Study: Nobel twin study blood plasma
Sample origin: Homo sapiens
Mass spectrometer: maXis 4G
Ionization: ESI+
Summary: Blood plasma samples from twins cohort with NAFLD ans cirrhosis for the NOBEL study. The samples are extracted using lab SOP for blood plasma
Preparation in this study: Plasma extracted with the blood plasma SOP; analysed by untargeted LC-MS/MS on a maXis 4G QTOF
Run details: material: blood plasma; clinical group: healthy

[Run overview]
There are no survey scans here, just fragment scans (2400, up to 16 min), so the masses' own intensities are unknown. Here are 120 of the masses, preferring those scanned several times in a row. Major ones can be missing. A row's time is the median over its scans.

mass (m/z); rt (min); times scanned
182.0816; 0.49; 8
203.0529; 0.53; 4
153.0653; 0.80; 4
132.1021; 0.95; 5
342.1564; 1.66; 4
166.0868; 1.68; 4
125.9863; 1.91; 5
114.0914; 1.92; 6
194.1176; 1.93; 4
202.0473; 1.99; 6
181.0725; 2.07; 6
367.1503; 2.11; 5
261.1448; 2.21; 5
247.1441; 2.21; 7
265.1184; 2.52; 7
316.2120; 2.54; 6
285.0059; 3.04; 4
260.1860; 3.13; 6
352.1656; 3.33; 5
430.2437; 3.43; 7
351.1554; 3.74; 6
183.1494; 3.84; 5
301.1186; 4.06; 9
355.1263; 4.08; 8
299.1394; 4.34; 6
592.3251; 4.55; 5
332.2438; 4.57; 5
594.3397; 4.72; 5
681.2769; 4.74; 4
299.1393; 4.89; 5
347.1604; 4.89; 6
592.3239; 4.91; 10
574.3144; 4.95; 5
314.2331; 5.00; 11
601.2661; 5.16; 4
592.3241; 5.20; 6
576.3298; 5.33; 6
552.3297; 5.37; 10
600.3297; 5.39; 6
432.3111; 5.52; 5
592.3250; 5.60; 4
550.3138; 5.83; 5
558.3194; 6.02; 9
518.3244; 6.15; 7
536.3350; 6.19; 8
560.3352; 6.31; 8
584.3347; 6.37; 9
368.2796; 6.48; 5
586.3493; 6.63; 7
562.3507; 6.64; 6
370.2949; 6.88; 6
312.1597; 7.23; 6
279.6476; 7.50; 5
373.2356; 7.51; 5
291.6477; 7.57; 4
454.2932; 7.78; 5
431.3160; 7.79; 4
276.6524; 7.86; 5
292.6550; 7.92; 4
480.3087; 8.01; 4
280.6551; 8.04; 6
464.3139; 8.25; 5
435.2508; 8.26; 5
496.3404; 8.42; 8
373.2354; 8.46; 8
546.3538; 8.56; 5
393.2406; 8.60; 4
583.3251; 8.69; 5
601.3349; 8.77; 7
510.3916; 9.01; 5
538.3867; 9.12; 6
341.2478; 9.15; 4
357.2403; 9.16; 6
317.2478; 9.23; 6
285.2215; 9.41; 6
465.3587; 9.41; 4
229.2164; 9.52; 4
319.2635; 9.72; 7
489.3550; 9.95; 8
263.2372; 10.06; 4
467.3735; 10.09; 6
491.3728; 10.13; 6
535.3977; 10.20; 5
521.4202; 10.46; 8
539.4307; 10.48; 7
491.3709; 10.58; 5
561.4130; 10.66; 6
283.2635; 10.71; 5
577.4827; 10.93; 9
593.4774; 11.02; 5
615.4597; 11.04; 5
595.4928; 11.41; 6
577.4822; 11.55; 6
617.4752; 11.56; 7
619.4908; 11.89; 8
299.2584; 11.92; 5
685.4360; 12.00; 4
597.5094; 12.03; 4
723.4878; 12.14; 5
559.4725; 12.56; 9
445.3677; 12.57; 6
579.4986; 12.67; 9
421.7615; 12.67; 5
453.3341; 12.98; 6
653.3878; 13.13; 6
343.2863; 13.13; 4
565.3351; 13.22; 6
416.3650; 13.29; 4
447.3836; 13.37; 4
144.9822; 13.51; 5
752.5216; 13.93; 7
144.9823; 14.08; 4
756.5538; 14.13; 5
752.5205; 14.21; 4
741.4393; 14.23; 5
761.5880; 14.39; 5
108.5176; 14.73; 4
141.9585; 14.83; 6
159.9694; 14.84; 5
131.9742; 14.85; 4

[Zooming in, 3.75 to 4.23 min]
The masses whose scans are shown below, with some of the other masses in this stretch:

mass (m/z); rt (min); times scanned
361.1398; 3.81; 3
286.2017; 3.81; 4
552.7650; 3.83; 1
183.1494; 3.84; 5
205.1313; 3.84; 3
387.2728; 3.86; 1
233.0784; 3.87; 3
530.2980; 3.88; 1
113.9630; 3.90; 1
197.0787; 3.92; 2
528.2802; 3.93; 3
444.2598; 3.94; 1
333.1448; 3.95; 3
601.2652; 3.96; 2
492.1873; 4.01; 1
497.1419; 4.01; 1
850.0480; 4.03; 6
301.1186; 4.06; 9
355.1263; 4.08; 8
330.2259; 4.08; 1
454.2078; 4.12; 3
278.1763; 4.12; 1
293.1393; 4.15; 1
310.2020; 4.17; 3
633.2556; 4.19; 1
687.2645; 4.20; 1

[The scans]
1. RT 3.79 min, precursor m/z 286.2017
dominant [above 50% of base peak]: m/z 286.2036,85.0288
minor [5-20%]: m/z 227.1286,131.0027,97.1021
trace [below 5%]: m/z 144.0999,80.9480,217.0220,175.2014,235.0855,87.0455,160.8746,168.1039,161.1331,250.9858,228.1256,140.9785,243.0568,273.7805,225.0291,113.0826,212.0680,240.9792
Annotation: Neutral losses: C3H9N to 227.1286. Low-mass fragments fit 85.0288 C4H5O2+. Tentative formulas, best first: C15H28NO4+ 0.21. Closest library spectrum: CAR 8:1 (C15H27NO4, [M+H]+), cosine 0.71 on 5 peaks; too weak to name it.

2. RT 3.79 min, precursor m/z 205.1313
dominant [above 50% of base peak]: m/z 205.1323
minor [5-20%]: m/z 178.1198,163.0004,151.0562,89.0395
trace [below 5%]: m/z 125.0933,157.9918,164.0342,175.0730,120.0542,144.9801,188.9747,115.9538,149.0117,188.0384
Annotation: Composition C10H18N2NaO+; not identified further. A better scan would help confirm this.

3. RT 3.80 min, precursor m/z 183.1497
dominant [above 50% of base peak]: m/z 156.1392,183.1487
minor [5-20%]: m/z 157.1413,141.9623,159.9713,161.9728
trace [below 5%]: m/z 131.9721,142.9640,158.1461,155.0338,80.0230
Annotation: Ion C10H19N2O+, likely [M+H]+ of C10H18N2O; structure open. A better scan would help confirm this.
Assigned peaks: m/z 156.1392 C9H18NO+ (loss of HCN) | m/z 183.1487 precursor

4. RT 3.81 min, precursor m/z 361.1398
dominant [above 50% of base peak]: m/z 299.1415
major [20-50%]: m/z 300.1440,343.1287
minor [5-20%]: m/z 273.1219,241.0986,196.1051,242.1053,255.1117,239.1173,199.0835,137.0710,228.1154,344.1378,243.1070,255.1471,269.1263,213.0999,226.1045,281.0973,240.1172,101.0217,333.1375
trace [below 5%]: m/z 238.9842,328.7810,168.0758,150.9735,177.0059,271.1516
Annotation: Ion formula probably C18H21N2O6+.

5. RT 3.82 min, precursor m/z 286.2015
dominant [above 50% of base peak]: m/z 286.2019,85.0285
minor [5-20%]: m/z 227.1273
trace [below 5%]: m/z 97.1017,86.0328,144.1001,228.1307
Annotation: Composition C15H28NO4+; not identified further. Class: Fatty Acyls.
Assigned peaks: m/z 85.0285 C4H5O2+ | m/z 97.1017 C7H13+ | m/z 227.1273 C12H19O4+ (loss of C3H9N) | m/z 286.2019 precursor

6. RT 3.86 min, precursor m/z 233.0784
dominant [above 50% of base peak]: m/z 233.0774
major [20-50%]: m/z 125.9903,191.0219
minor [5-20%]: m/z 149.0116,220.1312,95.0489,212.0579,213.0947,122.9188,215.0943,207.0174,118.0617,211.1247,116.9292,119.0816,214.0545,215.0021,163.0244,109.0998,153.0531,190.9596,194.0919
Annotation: Composition C11H14NaO4+; not identified further. This ion alone may not settle the call. Some main peaks are unassigned, so the spectrum may be mixed.

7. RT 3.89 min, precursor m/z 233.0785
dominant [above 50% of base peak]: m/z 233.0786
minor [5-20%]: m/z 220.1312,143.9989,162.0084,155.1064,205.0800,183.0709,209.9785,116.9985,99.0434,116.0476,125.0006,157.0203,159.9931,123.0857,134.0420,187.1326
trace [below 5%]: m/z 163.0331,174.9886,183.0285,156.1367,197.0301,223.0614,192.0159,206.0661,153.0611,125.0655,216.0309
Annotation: Ion formula probably C11H14NaO4+. This ion alone may not settle the call.

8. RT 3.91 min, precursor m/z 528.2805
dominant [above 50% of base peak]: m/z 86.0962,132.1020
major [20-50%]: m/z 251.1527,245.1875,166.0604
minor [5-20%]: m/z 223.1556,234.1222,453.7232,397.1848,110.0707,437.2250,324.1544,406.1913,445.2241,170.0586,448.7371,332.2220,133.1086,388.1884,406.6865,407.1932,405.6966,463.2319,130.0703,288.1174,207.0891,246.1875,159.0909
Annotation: Low-mass fragments fit 132.1020 C6H14NO2+, 86.0962 C5H12N+.

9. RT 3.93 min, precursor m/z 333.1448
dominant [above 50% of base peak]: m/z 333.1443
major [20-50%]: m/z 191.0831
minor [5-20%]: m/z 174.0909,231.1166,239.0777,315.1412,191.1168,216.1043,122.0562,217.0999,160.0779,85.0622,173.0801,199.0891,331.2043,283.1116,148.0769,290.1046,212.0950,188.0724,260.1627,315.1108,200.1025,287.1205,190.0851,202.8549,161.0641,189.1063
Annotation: Ion formula probably C17H21N2O5+. A better scan would help confirm this.

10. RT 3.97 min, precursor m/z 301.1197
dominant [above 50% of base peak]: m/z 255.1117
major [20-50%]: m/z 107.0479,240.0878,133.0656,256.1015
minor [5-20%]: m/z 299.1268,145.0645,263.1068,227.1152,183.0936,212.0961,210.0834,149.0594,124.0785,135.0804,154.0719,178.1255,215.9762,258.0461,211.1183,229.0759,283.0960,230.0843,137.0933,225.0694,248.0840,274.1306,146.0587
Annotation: Composition C16H17N2O4+; not identified further. A better scan would help confirm this.

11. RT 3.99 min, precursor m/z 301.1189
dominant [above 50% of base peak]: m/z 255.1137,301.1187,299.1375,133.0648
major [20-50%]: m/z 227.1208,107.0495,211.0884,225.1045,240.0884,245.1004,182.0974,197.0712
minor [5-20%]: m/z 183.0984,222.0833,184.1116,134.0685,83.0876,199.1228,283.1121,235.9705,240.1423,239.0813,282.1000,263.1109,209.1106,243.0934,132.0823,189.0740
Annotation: Composition C16H17N2O4+; not identified further. A better scan would help confirm this.

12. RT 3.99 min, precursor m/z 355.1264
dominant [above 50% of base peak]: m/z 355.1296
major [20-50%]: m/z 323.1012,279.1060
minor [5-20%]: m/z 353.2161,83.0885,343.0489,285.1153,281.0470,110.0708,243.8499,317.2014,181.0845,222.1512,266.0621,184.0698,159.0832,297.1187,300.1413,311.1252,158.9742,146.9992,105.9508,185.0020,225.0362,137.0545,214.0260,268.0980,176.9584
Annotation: Neutral losses: CH4O to 323.1012.

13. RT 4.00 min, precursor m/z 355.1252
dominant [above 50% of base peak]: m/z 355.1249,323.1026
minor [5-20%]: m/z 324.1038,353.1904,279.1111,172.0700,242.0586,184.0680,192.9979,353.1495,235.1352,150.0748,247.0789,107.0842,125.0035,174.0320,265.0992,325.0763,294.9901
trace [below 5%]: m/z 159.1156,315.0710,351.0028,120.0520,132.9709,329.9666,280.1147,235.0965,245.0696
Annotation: Ion formula probably C17H20N2NaO5+. This ion alone may not settle the call.

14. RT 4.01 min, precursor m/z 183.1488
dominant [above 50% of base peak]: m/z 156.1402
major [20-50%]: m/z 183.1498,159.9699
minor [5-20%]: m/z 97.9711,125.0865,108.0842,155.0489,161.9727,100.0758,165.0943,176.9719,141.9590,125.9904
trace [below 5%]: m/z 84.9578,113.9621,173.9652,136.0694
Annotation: Composition C10H19N2O+; not identified further. A better scan would help confirm this. Some main peaks are unassigned, so the spectrum may be mixed.

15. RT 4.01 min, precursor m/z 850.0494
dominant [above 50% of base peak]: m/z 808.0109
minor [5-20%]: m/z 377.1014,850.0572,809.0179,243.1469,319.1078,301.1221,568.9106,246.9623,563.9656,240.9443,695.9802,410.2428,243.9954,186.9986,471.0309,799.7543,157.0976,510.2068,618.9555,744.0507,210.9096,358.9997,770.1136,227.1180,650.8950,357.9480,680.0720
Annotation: Low-mass fragments fit 157.0976 C7H13N2O2+.

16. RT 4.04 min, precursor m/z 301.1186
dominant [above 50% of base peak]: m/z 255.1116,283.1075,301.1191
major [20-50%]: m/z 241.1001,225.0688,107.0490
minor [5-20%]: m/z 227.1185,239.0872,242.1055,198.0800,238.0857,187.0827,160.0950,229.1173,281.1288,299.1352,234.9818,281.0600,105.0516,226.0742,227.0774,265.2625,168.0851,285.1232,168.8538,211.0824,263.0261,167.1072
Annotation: Ion C16H17N2O4+, likely [M+H]+ of C16H16N2O4; structure open.

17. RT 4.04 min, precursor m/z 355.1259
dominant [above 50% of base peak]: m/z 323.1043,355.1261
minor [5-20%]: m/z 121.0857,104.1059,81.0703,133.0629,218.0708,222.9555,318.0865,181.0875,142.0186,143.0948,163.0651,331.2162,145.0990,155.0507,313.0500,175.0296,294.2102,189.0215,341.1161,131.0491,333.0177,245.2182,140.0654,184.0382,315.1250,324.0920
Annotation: Ion formula probably C17H20N2NaO5+. A better scan would help confirm this.

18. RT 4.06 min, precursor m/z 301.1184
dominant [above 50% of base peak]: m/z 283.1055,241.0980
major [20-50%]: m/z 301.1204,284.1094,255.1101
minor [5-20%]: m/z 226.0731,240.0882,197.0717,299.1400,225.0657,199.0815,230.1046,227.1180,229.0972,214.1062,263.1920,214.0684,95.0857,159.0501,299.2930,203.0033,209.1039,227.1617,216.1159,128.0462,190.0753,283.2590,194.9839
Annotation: Ion C16H17N2O4+, likely [M+H]+ of C16H16N2O4; structure open.

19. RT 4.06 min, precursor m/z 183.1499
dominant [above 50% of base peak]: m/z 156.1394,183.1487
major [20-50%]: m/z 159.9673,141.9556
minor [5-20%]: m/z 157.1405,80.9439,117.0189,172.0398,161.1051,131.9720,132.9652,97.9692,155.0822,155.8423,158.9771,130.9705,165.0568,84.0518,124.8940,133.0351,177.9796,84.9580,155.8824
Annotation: Composition C10H19N2O+; not identified further. A better scan would help confirm this. Some main peaks are unassigned, so the spectrum may be mixed.

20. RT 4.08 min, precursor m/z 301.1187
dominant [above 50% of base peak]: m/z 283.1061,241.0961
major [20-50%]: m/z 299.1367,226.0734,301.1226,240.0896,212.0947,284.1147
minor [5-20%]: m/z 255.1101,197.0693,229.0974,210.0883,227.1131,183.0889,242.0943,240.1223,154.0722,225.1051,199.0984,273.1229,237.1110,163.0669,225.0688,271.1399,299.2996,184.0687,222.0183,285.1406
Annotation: Ion C16H17N2O4+, likely [M+H]+ of C16H16N2O4; structure open.

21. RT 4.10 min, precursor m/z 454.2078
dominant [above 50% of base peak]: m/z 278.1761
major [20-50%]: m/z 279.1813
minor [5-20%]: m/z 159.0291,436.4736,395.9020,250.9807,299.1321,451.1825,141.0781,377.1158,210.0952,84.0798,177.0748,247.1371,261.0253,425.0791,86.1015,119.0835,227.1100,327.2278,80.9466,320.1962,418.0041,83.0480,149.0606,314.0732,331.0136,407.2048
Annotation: Ion formula probably C22H32NO9+.

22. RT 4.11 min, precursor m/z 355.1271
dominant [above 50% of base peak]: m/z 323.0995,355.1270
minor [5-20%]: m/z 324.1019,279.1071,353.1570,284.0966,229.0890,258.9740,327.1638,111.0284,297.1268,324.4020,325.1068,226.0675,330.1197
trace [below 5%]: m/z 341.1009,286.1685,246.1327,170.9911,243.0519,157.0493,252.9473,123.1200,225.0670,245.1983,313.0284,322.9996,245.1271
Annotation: Ion C17H20N2NaO5+, likely [M+Na]+ of C17H20N2O5; structure open. This ion alone may not settle the call.
Assigned peaks: m/z 111.0284 C2H7O5+ | m/z 157.0493 C7H9O4+ | m/z 323.0995 C16H16N2NaO4+ (loss of CH4O) | m/z 355.1270 precursor

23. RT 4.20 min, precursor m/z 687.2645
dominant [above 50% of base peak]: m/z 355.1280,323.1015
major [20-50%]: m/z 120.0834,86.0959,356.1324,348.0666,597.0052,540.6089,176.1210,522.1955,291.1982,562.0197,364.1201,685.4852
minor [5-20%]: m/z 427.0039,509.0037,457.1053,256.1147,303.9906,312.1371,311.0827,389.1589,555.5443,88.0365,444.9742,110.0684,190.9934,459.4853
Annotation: Ion formula probably C34H40N4NaO10+. This ion alone may not settle the call.
Assigned peaks: m/z 86.0959 C5H12N+ | m/z 110.0684 C3H9N3Na+ | m/z 190.9934 C4H3N2O7+ | m/z 256.1147 C7H18N3O7+ | m/z 291.1982 C21H25N+• | m/z 303.9906 C5H5N4NaO10+• | m/z 323.1015 C16H16N2NaO4+ | m/z 355.1280 C19H19N2O5+ | m/z 522.1955 C23H30N4O10+•

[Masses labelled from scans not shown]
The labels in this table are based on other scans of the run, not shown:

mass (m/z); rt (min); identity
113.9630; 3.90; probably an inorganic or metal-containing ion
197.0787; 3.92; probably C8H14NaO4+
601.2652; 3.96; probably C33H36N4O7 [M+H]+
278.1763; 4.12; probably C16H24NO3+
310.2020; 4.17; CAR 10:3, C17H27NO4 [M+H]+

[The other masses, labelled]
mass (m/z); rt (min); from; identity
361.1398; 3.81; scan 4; tentatively C18H21N2O6+
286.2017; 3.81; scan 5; C15H28NO4+
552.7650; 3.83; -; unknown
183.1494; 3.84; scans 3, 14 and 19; probably C10H18N2O [M+H]+
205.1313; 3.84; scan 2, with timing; probably [M+Na]+ of the molecule that gives 183.1494 (C10H18N2O)
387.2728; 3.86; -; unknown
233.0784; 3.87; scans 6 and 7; probably C11H14NaO4+ (the spectrum may be mixed)
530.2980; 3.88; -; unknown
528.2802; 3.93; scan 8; unknown
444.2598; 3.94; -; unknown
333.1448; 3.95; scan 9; tentatively C17H21N2O5+
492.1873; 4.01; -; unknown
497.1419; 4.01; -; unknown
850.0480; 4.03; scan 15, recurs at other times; unknown (perhaps background, or a peak's tail)
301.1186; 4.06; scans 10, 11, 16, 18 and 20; probably C16H16N2O4 [M+H]+
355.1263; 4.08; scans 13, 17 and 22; probably C17H20N2O5 [M+Na]+
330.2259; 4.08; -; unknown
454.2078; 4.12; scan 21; tentatively C22H32NO9+
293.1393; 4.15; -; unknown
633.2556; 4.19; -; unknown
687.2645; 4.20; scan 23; tentatively C34H40N4NaO10+

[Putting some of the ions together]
- At 3.84 min, 2 masses probably come from one molecule, C10H18N2O: 183.1494 [M+H]+ and 205.1313 [M+Na]+.